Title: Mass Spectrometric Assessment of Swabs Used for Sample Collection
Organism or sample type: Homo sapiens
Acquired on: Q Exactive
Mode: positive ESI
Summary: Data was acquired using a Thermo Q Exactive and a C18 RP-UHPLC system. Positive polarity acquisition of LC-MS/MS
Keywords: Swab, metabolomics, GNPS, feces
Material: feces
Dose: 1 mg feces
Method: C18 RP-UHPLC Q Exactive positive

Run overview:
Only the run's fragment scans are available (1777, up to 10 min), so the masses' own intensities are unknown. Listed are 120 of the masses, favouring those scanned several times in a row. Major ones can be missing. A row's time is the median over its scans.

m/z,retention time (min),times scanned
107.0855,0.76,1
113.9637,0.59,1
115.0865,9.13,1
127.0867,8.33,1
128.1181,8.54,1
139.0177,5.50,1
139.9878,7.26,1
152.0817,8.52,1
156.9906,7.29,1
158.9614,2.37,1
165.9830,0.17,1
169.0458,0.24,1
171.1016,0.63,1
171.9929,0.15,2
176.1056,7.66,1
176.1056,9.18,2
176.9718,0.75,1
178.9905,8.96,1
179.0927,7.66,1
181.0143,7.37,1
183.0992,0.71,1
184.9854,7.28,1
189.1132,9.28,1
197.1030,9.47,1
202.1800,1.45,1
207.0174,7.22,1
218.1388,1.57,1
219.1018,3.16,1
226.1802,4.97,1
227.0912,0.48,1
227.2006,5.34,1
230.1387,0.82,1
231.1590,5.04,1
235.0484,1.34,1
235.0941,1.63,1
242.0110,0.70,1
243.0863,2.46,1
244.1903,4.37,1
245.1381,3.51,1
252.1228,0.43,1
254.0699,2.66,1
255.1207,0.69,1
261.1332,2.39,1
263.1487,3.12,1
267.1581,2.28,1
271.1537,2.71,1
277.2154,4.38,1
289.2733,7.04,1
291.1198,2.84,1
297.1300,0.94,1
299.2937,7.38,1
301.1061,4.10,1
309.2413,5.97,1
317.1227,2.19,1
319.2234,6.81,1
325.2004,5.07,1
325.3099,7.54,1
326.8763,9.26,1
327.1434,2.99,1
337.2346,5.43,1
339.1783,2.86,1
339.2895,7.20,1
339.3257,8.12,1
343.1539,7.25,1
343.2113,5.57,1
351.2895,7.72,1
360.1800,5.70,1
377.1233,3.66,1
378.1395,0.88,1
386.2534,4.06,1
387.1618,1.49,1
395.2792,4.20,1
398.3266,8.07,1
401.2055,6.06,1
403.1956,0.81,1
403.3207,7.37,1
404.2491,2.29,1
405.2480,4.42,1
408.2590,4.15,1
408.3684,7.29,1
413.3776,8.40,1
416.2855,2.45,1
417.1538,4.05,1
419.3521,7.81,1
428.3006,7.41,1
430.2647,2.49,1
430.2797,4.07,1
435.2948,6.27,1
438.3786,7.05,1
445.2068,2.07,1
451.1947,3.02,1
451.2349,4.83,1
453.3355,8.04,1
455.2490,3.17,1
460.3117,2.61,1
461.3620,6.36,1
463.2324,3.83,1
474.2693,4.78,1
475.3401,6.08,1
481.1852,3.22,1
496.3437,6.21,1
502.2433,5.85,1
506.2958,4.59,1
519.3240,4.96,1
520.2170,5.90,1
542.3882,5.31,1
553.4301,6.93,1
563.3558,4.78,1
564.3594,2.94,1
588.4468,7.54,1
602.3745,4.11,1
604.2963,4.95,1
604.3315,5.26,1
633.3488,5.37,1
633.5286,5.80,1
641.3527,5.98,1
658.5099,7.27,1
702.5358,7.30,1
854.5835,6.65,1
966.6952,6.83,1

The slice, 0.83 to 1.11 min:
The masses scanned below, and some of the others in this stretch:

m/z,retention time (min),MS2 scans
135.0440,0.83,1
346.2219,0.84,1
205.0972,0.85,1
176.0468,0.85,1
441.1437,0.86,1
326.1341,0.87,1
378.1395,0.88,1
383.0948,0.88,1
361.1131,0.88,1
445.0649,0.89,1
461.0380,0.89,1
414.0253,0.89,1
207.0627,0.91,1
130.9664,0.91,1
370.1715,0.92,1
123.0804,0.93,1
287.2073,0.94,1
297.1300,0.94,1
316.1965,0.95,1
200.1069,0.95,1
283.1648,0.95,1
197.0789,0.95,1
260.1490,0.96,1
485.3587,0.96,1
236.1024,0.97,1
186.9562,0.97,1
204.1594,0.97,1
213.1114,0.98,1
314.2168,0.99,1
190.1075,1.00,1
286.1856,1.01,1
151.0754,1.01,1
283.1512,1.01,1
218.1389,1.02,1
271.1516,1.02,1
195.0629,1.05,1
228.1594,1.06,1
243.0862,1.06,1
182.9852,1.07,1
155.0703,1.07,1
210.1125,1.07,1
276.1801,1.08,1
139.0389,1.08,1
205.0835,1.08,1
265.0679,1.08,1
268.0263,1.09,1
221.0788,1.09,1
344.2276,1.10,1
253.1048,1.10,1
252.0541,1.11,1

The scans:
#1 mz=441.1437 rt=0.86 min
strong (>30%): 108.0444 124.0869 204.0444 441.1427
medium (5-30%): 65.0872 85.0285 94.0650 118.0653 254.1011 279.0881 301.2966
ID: [M+H]+ of C18H24N4O7S, probably Cc1cc(C)nc(NS(=O)(=O)c2ccc(NC3OC(CO)C(O)C(O)C3O)cc2)n1. Likely class: Benzene and substituted derivatives.
Peaks: 85.0285 C4H5O2+ | 94.0650 C6H8N+ | 108.0444 C6H6NO+ | 118.0653 C8H8N+ | 124.0869 C6H10N3+ | 441.1427 C18H25N4O7S+ precursor
Candidates for C18H24N4O7S [M+H]+, with the chance of each: Cc1cc(C)nc(NS(=O)(=O)c2ccc(NC3OC(CO)C(O)C(O)C3O)cc2)n1 71% | not listed 29%

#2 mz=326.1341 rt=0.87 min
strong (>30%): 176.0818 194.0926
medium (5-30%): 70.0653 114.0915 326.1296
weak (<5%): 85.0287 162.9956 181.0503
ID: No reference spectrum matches. Formula candidates: C14H20N3O6+ 0.88. Top candidate: [M+H]+ of C14H19N3O6. Assuming C14H20N3O6+: assigned product ions: 194.0926 C9H12N3O2+, 181.0503 C9H9O4+, 176.0818 C9H10N3O+, 114.0915 C6H12NO+, 85.0287 C4H5O2+, 70.0653 C4H8N+. Losses from the precursor: C5H8O4 to 194.0926.

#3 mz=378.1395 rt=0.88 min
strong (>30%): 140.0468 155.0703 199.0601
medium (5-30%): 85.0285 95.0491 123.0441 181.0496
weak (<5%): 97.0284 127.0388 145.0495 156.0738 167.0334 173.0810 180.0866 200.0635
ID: Glucosyringic acid, COc1cc(C(=O)O)cc(OC)c1OC1OC(CO)C(O)C(O)C1O or a close isomer (C15H20O10, [M+NH4]+). Likely class: Tannins.
Peaks: 85.0285 C4H5O2+ | 95.0491 C6H7O+ | 123.0441 C7H7O2+ | 140.0468 C7H8O3+• | 145.0495 C6H9O4+ | 155.0703 C8H11O3+ | 180.0866 C6H14NO5+ (loss of C9H10O5) | 181.0496 C9H9O4+ (loss of C6H15NO6) | 199.0601 C9H11O5+ (loss of C6H13NO5)
Candidates for C15H20O10 [M+NH4]+, with the chance of each: Glucosyringic acid, COc1cc(C(=O)O)cc(OC)c1OC1OC(CO)C(O)C(O)C1O 40% | Benzoic acid + 1O, 2MeO, O-Hex, COc1cc(C(=O)OC2OC(CO)C(O)C(O)C2O)cc(OC)c1O 12% | not listed 48%

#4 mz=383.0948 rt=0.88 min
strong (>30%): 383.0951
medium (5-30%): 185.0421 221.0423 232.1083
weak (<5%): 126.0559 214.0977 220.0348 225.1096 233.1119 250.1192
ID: Comes out with scan 3, and the two masses fit one molecule, C15H20O10, as [M+NH4]+ there and [M+Na]+ here. So this ion is probably C15H20NaO10+.
Peaks: 185.0421 C6H10NaO5+ (loss of C9H10O5) | 221.0423 C9H10NaO5+ (loss of C6H10O5) | 383.0951 C15H20NaO10+ precursor
Candidates for C15H20O10 [M+Na]+, with the chance of each: Glucosyringic acid, COc1cc(C(=O)O)cc(OC)c1OC1OC(CO)C(O)C(O)C1O 14% | Benzoic acid + 1O, 2MeO, O-Hex, COc1cc(C(=O)OC2OC(CO)C(O)C(O)C2O)cc(OC)c1O 8% | COc1cc(C(=O)OC2OC(CO)C(O)C(O)C2O)cc(O)c1OC 3% | not listed 75%

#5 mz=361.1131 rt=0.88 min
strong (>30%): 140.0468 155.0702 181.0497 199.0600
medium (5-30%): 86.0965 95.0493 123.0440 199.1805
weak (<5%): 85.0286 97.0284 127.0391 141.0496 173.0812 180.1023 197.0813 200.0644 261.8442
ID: Appears at about the same time as scan 3, and together they fit one molecule, C15H20O10, as [M+NH4]+ there and [M+H]+ here. Going by this scan only: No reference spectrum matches. Formula: undetermined. Losses from the precursor: C6H10O5 to 199.0600, C6H12O6 to 181.0497. Fragments with one fitting formula: 95.0493 C6H7O+, 86.0965 C5H12N+.

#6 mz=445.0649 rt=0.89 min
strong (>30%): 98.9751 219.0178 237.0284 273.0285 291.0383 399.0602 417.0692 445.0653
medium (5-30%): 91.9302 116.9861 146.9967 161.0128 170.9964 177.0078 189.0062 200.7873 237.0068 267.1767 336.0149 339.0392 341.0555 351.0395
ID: Likely metal adduct ion.

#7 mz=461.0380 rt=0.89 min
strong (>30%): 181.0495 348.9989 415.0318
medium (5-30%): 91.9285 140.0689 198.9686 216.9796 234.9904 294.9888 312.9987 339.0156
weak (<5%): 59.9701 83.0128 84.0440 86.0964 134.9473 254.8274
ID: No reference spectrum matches. Formula candidates: C20H14ClN2O9+ 0.11. Losses from the precursor: CH2O2 to 415.0318.

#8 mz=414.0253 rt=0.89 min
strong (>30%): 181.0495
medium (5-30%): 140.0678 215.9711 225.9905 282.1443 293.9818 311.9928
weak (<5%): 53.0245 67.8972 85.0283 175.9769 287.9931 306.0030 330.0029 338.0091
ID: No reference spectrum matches. Formula candidates: C17H13NNaO8S+ 0.16.

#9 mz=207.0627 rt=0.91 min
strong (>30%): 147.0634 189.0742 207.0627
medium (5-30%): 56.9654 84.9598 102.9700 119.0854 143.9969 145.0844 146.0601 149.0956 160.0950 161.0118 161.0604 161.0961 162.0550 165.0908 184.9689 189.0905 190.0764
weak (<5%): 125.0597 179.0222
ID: Best ion formula, uncertain: C9H12NaO4+. This ion alone may not settle the call. Much of the strong signal is not assigned to this ion.

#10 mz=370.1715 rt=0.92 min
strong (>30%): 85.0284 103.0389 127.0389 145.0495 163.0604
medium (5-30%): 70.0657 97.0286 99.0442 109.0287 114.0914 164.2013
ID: Ion C14H28NO10+, likely [M+NH4]+ of C14H24O10; structure open. Likely class: Saccharolipids.
Peaks: 85.0284 C4H5O2+ | 97.0286 C5H5O2+ | 99.0442 C5H7O2+ | 103.0389 C4H7O3+ | 109.0287 C6H5O2+ | 127.0389 C6H7O3+ | 145.0495 C6H9O4+ | 163.0604 C6H11O5+
Candidates for C14H24O10 [M+NH4]+, with the chance of each: CCOC1OC(COC(=O)CC(C)(O)CC(=O)O)C(O)C(O)C1O 23% | CCOC1OC(CO)C(OC(=O)CC(C)(O)CC(=O)O)C(O)C1O 7% | not listed 70%

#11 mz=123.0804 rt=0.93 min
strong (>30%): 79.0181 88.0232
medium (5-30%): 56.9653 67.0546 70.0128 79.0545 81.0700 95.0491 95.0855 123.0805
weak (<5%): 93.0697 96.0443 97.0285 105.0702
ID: Ion C8H11O+, likely [M+H]+ of C8H10O; structure open.
Peaks: 67.0546 C5H7+ (loss of C3H4O) | 79.0181 C5H3O+ (loss of C3H8) | 79.0545 C6H7+ (loss of C2H4O) | 81.0700 C6H9+ (loss of C2H2O) | 95.0491 C6H7O+ (loss of C2H4) | 95.0855 C7H11+ (loss of CO) | 123.0805 C8H11O+ precursor

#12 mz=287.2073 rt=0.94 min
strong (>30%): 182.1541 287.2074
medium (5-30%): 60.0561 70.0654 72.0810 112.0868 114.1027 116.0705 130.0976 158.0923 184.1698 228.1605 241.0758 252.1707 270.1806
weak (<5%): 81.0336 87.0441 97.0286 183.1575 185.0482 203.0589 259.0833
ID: Ion C13H27N4O3+, likely [M+H]+ of C13H26N4O3; structure open.
Peaks: 70.0654 C4H8N+ | 72.0810 C4H10N+ | 81.0336 C5H5O+ | 87.0441 C4H7O2+ | 97.0286 C5H5O2+ (loss of C8H22N4O) | 112.0868 C5H10N3+ (loss of C8H17NO3) | 114.1027 C5H12N3+ (loss of C8H15NO3) | 116.0705 C5H10NO2+ (loss of C8H17N3O) | 130.0976 C5H12N3O+ (loss of C8H15NO2) | 158.0923 C6H12N3O2+ (loss of C7H15NO) | 182.1541 C11H20NO+ (loss of C2H7N3O2) | 184.1698 C11H22NO+ (loss of C2H5N3O2) | 228.1605 C12H22NO3+ (loss of CH5N3) | 252.1707 C13H22N3O2+ (loss of H2O + NH3) | 270.1806 C13H24N3O3+ (loss of NH3) | 287.2074 C13H27N4O3+ precursor

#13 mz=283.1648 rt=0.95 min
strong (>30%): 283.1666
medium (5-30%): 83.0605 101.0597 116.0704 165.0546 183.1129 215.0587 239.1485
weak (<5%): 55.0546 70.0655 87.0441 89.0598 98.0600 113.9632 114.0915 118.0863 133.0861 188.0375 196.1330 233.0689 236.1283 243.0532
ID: Best ion formula, uncertain: C14H23N2O4+. The call may need more than this one scan.
Peaks: 55.0546 C4H7+ | 70.0655 C4H8N+ | 83.0605 C4H7N2+ | 87.0441 C4H7O2+ (loss of C10H16N2O2) | 98.0600 C5H8NO+ (loss of C9H15NO3) | 101.0597 C5H9O2+ (loss of C9H14N2O2) | 114.0915 C6H12NO+ (loss of C8H11NO3) | 116.0704 C5H10NO2+ (loss of C9H13NO2) | 118.0863 C5H12NO2+ (loss of C9H11NO2) | 165.0546 C9H9O3+ (loss of C5H14N2O) | 183.1129 C9H15N2O2+ (loss of C5H8O2) | 196.1330 C11H18NO2+ (loss of C3H5NO2) | 236.1283 C13H18NO3+ (loss of CH5NO) | 283.1666 C14H23N2O4+ precursor

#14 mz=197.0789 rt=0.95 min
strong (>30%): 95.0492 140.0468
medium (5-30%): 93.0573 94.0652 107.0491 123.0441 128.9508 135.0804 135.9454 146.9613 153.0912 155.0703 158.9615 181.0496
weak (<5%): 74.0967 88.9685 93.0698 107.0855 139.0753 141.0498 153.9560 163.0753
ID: Best ion formula, uncertain: C10H13O4+.
Peaks: 93.0698 C7H9+ (loss of C3H4O4) | 95.0492 C6H7O+ (loss of C4H6O3) | 107.0491 C7H7O+ (loss of C3H6O3) | 123.0441 C7H7O2+ (loss of C3H6O2) | 135.0804 C9H11O+ (loss of CH2O3) | 140.0468 C7H8O3+• | 153.0912 C9H13O2+ (loss of CO2) | 155.0703 C8H11O3+ (loss of C2H2O) | 181.0496 C9H9O4+ (loss of CH4)

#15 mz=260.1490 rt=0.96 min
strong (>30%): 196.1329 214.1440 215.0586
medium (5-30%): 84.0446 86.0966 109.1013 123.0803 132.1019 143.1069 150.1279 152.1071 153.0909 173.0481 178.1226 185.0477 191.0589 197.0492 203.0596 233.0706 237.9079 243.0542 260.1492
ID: Ion C12H22NO5+, likely [M+H]+ of C12H21NO5; structure open.
Peaks: 84.0446 C4H6NO+ (loss of C8H16O4) | 86.0966 C5H12N+ (loss of C7H10O5) | 109.1013 C8H13+ (loss of C4H9NO5) | 123.0803 C8H11O+ (loss of C4H11NO4) | 132.1019 C6H14NO2+ (loss of C6H8O3) | 143.1069 C8H15O2+ (loss of C4H7NO3) | 150.1279 C10H16N+ (loss of C2H6O5) | 152.1071 C9H14NO+ (loss of C3H8O4) | 153.0909 C9H13O2+ (loss of C3H9NO3) | 178.1226 C11H16NO+ | 196.1329 C11H18NO2+ (loss of CH2O2 + H2O) | 214.1440 C11H20NO3+ (loss of CH2O2) | 260.1492 C12H22NO5+ precursor

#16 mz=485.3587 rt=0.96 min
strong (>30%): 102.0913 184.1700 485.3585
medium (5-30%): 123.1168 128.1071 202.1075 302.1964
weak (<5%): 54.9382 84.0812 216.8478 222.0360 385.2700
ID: Ion C26H49N2O6+, likely [M+H]+ of C26H48N2O6; structure open. Likely class: Piperidines.
Peaks: 102.0913 C5H12NO+ | 123.1168 C9H15+ | 128.1071 C7H14NO+ | 184.1700 C11H22NO+ | 202.1075 C9H16NO4+ | 302.1964 C15H28NO5+ (loss of C11H21NO) | 385.2700 C20H37N2O5+ (loss of C6H12O) | 485.3585 C26H49N2O6+ precursor
Candidates for C26H48N2O6 [M+H]+, with the chance of each: CC1(C)CC(OC(=O)CCC(=O)OC2CC(C)(C)N(CCO)C(C)(C)C2)CC(C)(C)N1CCO 49% | CCON1C(C)(C)CC(OC(=O)CCC(=O)OC2CC(C)(C)N(OCC)C(C)(C)C2)CC1(C)C 5% | not listed 46%

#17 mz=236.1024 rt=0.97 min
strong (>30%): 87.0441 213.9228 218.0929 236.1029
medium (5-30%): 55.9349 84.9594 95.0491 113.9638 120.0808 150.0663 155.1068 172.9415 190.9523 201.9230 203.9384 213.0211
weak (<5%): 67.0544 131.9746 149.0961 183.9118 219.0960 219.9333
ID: Best ion formula, uncertain: C11H14N3O3+.
Peaks: 67.0544 C5H7+ (loss of C6H7N3O3) | 87.0441 C4H7O2+ (loss of C7H7N3O) | 95.0491 C6H7O+ (loss of C5H7N3O2) | 120.0808 C8H10N+ (loss of C3H4N2O3) | 149.0961 C10H13O+ (loss of CHN3O2) | 150.0663 C7H8N3O+ (loss of C4H6O2) | 218.0929 C11H12N3O2+ (loss of H2O) | 236.1029 C11H14N3O3+ precursor

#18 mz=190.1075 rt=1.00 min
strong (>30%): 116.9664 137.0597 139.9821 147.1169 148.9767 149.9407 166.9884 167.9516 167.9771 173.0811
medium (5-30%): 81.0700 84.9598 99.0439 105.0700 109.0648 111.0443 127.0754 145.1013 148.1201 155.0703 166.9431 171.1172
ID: Ion C8H16NO4+, likely [M+NH4]+ of C8H12O4; structure open. Much of the strong signal is not assigned to this ion.

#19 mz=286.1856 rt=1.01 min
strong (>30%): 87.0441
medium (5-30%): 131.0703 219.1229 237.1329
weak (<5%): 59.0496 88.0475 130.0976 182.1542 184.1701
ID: Ion C11H28NO7+, likely [M+NH4]+ of C11H24O7; structure open.
Peaks: 87.0441 C4H7O2+ | 131.0703 C6H11O3+ | 219.1229 C10H19O5+ | 237.1329 C10H21O6+
Candidates for C11H24O7 [M+NH4]+, with the chance of each: COC(O)COCCOCCOCCOCCO 15% | not listed 85%

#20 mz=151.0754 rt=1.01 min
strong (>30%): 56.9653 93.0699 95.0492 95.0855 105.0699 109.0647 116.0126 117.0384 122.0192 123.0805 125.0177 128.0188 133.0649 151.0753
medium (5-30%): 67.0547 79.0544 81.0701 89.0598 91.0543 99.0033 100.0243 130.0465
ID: Ion formula C9H11O2+; adduct and structure open.
Peaks: 67.0547 C5H7+ (loss of C4H4O2) | 79.0544 C6H7+ (loss of C3H4O2) | 81.0701 C6H9+ (loss of C3H2O2) | 91.0543 C7H7+ (loss of C2H4O2) | 93.0699 C7H9+ (loss of C2H2O2) | 95.0492 C6H7O+ (loss of C3H4O) | 95.0855 C7H11+ (loss of C2O2) | 105.0699 C8H9+ (loss of CH2O2) | 109.0647 C7H9O+ (loss of C2H2O) | 123.0805 C8H11O+ (loss of CO) | 133.0649 C9H9O+ (loss of H2O) | 151.0753 C9H11O2+ precursor

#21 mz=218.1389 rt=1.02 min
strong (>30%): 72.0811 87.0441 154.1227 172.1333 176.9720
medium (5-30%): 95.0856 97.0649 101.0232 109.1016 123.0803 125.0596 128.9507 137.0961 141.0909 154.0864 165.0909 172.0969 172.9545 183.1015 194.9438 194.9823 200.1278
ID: Ion formula C10H20NO4+; adduct and structure open. Likely class: Carboxylic acids and derivatives.
Peaks: 72.0811 C4H10N+ (loss of C6H10O4) | 87.0441 C4H7O2+ (loss of C6H13NO2) | 95.0856 C7H11+ (loss of C3H9NO4) | 97.0649 C6H9O+ (loss of C4H11NO3) | 101.0232 C4H5O3+ (loss of C6H15NO) | 109.1016 C8H13+ (loss of C2H7NO4) | 123.0803 C8H11O+ | 125.0596 C7H9O2+ | 137.0961 C9H13O+ | 141.0909 C8H13O2+ (loss of C2H7NO2) | 154.0864 C8H12NO2+ | 154.1227 C9H16NO+ (loss of CH2O2 + H2O) | 165.0909 C10H13O2+ (loss of 2 H2O + NH3) | 172.0969 C8H14NO3+ (loss of C2H6O) | 172.1333 C9H18NO2+ (loss of CH2O2) | 183.1015 C10H15O3+ (loss of H2O + NH3) | 200.1278 C10H18NO3+ (loss of H2O)

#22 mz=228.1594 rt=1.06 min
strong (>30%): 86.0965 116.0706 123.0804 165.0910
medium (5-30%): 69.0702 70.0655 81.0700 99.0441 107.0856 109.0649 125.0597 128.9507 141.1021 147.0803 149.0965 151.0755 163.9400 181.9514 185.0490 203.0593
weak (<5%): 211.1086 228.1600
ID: Ion formula C12H22NO3+; adduct and structure open.
Peaks: 69.0702 C5H9+ (loss of C7H13NO3) | 81.0700 C6H9+ (loss of C6H13NO3) | 99.0441 C5H7O2+ (loss of C7H15NO) | 107.0856 C8H11+ (loss of C4H11NO3) | 109.0649 C7H9O+ (loss of C5H13NO2) | 123.0804 C8H11O+ (loss of C4H11NO2) | 125.0597 C7H9O2+ (loss of C5H13NO) | 147.0803 C10H11O+ | 149.0965 C10H13O+ | 151.0755 C9H11O2+ | 165.0910 C10H13O2+ | 228.1600 C12H22NO3+ precursor

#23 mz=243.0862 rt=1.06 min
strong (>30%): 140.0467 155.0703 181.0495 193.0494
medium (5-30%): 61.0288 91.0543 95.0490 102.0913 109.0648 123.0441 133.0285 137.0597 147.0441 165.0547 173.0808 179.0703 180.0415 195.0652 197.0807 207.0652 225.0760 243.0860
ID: Ion C11H15O6+, likely [M+H]+ of C11H14O6; structure open. Likely class: Organooxygen compounds.
Peaks: 61.0288 C2H5O2+ (loss of C9H10O4) | 91.0543 C7H7+ (loss of C4H8O6) | 95.0490 C6H7O+ (loss of C5H8O5) | 109.0648 C7H9O+ (loss of C4H6O5) | 123.0441 C7H7O2+ (loss of C4H8O4) | 133.0285 C8H5O2+ | 137.0597 C8H9O2+ (loss of C3H6O4) | 140.0467 C7H8O3+• | 147.0441 C9H7O2+ | 155.0703 C8H11O3+ (loss of C3H4O3) | 165.0547 C9H9O3+ (loss of C2H6O3) | 173.0808 C8H13O4+ (loss of C3H2O2) | 179.0703 C10H11O3+ (loss of CH2O2 + H2O) | 180.0415 C9H8O4+• | 181.0495 C9H9O4+ (loss of C2H6O2) | 193.0494 C10H9O4+ | 195.0652 C10H11O4+ (loss of CH4O2) | 197.0807 C10H13O4+ (loss of CH2O2) | 207.0652 C11H11O4+ (loss of 2 H2O) | 225.0760 C11H13O5+ (loss of H2O) | 243.0860 C11H15O6+ precursor
Candidates for C11H14O6 [M+H]+, with the chance of each: 2,3-dihydroxy-1-(4-hydroxy-3,5-dimethoxyphenyl)propan-1-one, COc1cc(C(=O)C(O)CO)cc(OC)c1O 48% | methyl 2-hydroxy-2-(4-hydroxy-3,5-dimethoxyphenyl)acetate, COC(=O)C(O)c1cc(OC)c(O)c(OC)c1 4% | not listed 48%

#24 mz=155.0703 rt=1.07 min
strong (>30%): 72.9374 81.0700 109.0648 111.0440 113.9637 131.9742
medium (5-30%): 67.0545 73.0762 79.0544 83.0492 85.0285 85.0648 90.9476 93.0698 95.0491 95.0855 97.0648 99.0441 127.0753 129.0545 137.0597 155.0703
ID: Comes out with scan 18, and the two masses fit one molecule, C8H12O4, as [M+NH4]+ there and [M+H-H2O]+ here. So this ion is probably C8H11O3+.
Peaks: 67.0545 C5H7+ (loss of C3H4O3) | 79.0544 C6H7+ (loss of C2H4O3) | 81.0700 C6H9+ (loss of C2H2O3) | 83.0492 C5H7O+ (loss of C3H4O2) | 85.0285 C4H5O2+ (loss of C4H6O) | 85.0648 C5H9O+ (loss of C3H2O2) | 93.0698 C7H9+ (loss of CH2O3) | 95.0491 C6H7O+ (loss of C2H4O2) | 97.0648 C6H9O+ (loss of C2H2O2) | 99.0441 C5H7O2+ (loss of C3H4O) | 109.0648 C7H9O+ (loss of CH2O2) | 111.0440 C6H7O2+ (loss of C2H4O) | 127.0753 C7H11O2+ (loss of CO) | 129.0545 C6H9O3+ (loss of C2H2) | 137.0597 C8H9O2+ (loss of H2O) | 155.0703 C8H11O3+ precursor

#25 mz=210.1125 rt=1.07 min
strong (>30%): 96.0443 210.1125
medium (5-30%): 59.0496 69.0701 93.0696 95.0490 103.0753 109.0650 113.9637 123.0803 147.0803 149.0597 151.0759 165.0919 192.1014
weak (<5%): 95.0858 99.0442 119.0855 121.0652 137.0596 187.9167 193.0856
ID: Ion C11H16NO3+, likely [M+H]+ of C11H15NO3; structure open.
Peaks: 59.0496 C3H7O+ (loss of C8H9NO2) | 69.0701 C5H9+ (loss of C6H7NO3) | 93.0696 C7H9+ (loss of C4H7NO3) | 95.0490 C6H7O+ (loss of C5H9NO2) | 95.0858 C7H11+ (loss of C4H5NO3) | 96.0443 C5H6NO+ (loss of C6H10O2) | 103.0753 C5H11O2+ (loss of C6H5NO) | 109.0650 C7H9O+ (loss of C4H7NO2) | 119.0855 C9H11+ (loss of C2H5NO3) | 123.0803 C8H11O+ (loss of C3H5NO2) | 147.0803 C10H11O+ (loss of CH5NO2) | 149.0597 C9H9O2+ (loss of C2H7NO) | 151.0759 C9H11O2+ (loss of C2H5NO) | 165.0919 C10H13O2+ (loss of CH3NO) | 192.1014 C11H14NO2+ (loss of H2O) | 193.0856 C11H13O3+ (loss of NH3) | 210.1125 C11H16NO3+ precursor
Candidates for C11H15NO3 [M+H]+, with the chance of each: 6-pyridin-3-yloxyhexanoic acid, O=C(O)CCCCCOc1cccnc1 8% | 6-(4-oxo-1-pyridinyl)hexanoic acid, O=C(O)CCCCCn1ccc(=O)cc1 3% | not listed 89%

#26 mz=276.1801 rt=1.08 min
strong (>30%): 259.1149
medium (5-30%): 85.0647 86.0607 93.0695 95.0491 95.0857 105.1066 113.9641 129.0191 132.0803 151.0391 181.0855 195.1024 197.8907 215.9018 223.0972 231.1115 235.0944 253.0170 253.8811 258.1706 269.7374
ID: Best ion formula, uncertain: C13H26NO5+. Much of the strong signal is not assigned to this ion.

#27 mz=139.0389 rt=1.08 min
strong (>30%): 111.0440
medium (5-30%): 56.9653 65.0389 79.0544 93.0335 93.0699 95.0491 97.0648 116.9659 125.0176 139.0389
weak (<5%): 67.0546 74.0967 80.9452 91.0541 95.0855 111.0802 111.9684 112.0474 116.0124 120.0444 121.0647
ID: Ion C7H7O3+, likely [M+H]+ of C7H6O3; structure open.
Peaks: 65.0389 C5H5+ (loss of C2H2O3) | 93.0335 C6H5O+ (loss of CH2O2) | 95.0491 C6H7O+ (loss of CO2) | 111.0440 C6H7O2+ (loss of CO) | 139.0389 C7H7O3+ precursor
Candidates for C7H6O3 [M+H]+, with the chance of each: 3,4-Dihydroxybenzaldehyde, O=Cc1ccc(O)c(O)c1 18% | 3,5-Dihydroxybenzaldehyde, O=Cc1cc(O)cc(O)c1 7% | 2,3-Dihydroxybenzaldehyde, O=Cc1cccc(O)c1O 5% | 2,5-Dihydroxybenzaldehyde, O=Cc1cc(O)ccc1O 3% | not listed 67%

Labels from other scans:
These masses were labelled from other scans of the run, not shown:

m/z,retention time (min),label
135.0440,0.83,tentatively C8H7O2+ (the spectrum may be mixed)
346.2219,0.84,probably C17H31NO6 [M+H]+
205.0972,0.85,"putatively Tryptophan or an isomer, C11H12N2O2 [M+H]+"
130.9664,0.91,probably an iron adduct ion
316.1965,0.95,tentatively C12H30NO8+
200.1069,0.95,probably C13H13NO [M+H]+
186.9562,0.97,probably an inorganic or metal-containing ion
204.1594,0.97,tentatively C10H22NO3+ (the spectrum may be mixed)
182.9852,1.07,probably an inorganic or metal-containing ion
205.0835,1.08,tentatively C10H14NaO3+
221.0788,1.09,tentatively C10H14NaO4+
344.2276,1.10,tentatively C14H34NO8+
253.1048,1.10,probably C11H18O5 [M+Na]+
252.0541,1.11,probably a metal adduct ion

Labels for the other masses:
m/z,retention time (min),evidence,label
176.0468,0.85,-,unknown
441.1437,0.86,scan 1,"likely Cc1cc(C)nc(NS(=O)(=O)c2ccc(NC3OC(CO)C(O)C(O)C3O)cc2)n1, C18H24N4O7S [M+H]+"
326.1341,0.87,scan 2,unknown
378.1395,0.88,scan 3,"Glucosyringic acid or an isomer, C15H20O10 [M+NH4]+"
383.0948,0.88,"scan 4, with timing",probably [M+Na]+ of the molecule that gives 378.1395 (Glucosyringic acid or an isomer)
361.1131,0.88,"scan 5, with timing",probably [M+H]+ of the molecule that gives 378.1395 (Glucosyringic acid or an isomer)
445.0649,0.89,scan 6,probably a metal adduct ion
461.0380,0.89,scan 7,unknown
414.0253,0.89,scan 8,unknown
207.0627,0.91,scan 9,tentatively C9H12NaO4+ (the spectrum may be mixed)
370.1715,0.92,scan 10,probably C14H24O10 [M+NH4]+
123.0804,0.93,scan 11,probably C8H10O [M+H]+
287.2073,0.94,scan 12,probably C13H26N4O3 [M+H]+
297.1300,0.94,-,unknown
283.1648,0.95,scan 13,tentatively C14H23N2O4+
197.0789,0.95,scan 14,tentatively C10H13O4+
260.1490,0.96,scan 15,probably C12H21NO5 [M+H]+
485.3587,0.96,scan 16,probably C26H48N2O6 [M+H]+
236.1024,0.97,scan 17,tentatively C11H14N3O3+
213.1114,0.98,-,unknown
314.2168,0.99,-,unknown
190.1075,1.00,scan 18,probably C8H12O4 [M+NH4]+ (the spectrum may be mixed)
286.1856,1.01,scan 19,probably C11H24O7 [M+NH4]+
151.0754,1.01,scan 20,C9H11O2+
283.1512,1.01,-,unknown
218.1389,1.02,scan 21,C10H20NO4+
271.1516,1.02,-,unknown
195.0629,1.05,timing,probably [M+Na]+ of the molecule that gives 190.1075 (C8H12O4)
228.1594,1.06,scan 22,C12H22NO3+
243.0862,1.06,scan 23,probably C11H14O6 [M+H]+
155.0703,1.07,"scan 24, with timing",probably [M+H-H2O]+ of the molecule that gives 190.1075 (C8H12O4)
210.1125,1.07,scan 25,probably C11H15NO3 [M+H]+
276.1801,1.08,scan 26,tentatively C13H26NO5+ (the spectrum may be mixed)
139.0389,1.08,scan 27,probably C7H6O3 [M+H]+
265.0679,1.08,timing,probably [M+Na]+ of the molecule that gives 243.0862 (C11H14O6)
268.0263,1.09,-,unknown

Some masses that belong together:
- At 0.88 min, 3 masses probably come from one molecule, Glucosyringic acid or an isomer (C15H20O10): 378.1395 [M+NH4]+, 361.1131 [M+H]+ and 383.0948 [M+Na]+.
- At 1.00 min, 3 masses probably come from one molecule, C8H12O4: 190.1075 [M+NH4]+, 195.0629 [M+Na]+ and 155.0703 [M+H-H2O]+.
- At 1.06 min, 2 masses probably come from one molecule, C11H14O6: 243.0862 [M+H]+ and 265.0679 [M+Na]+.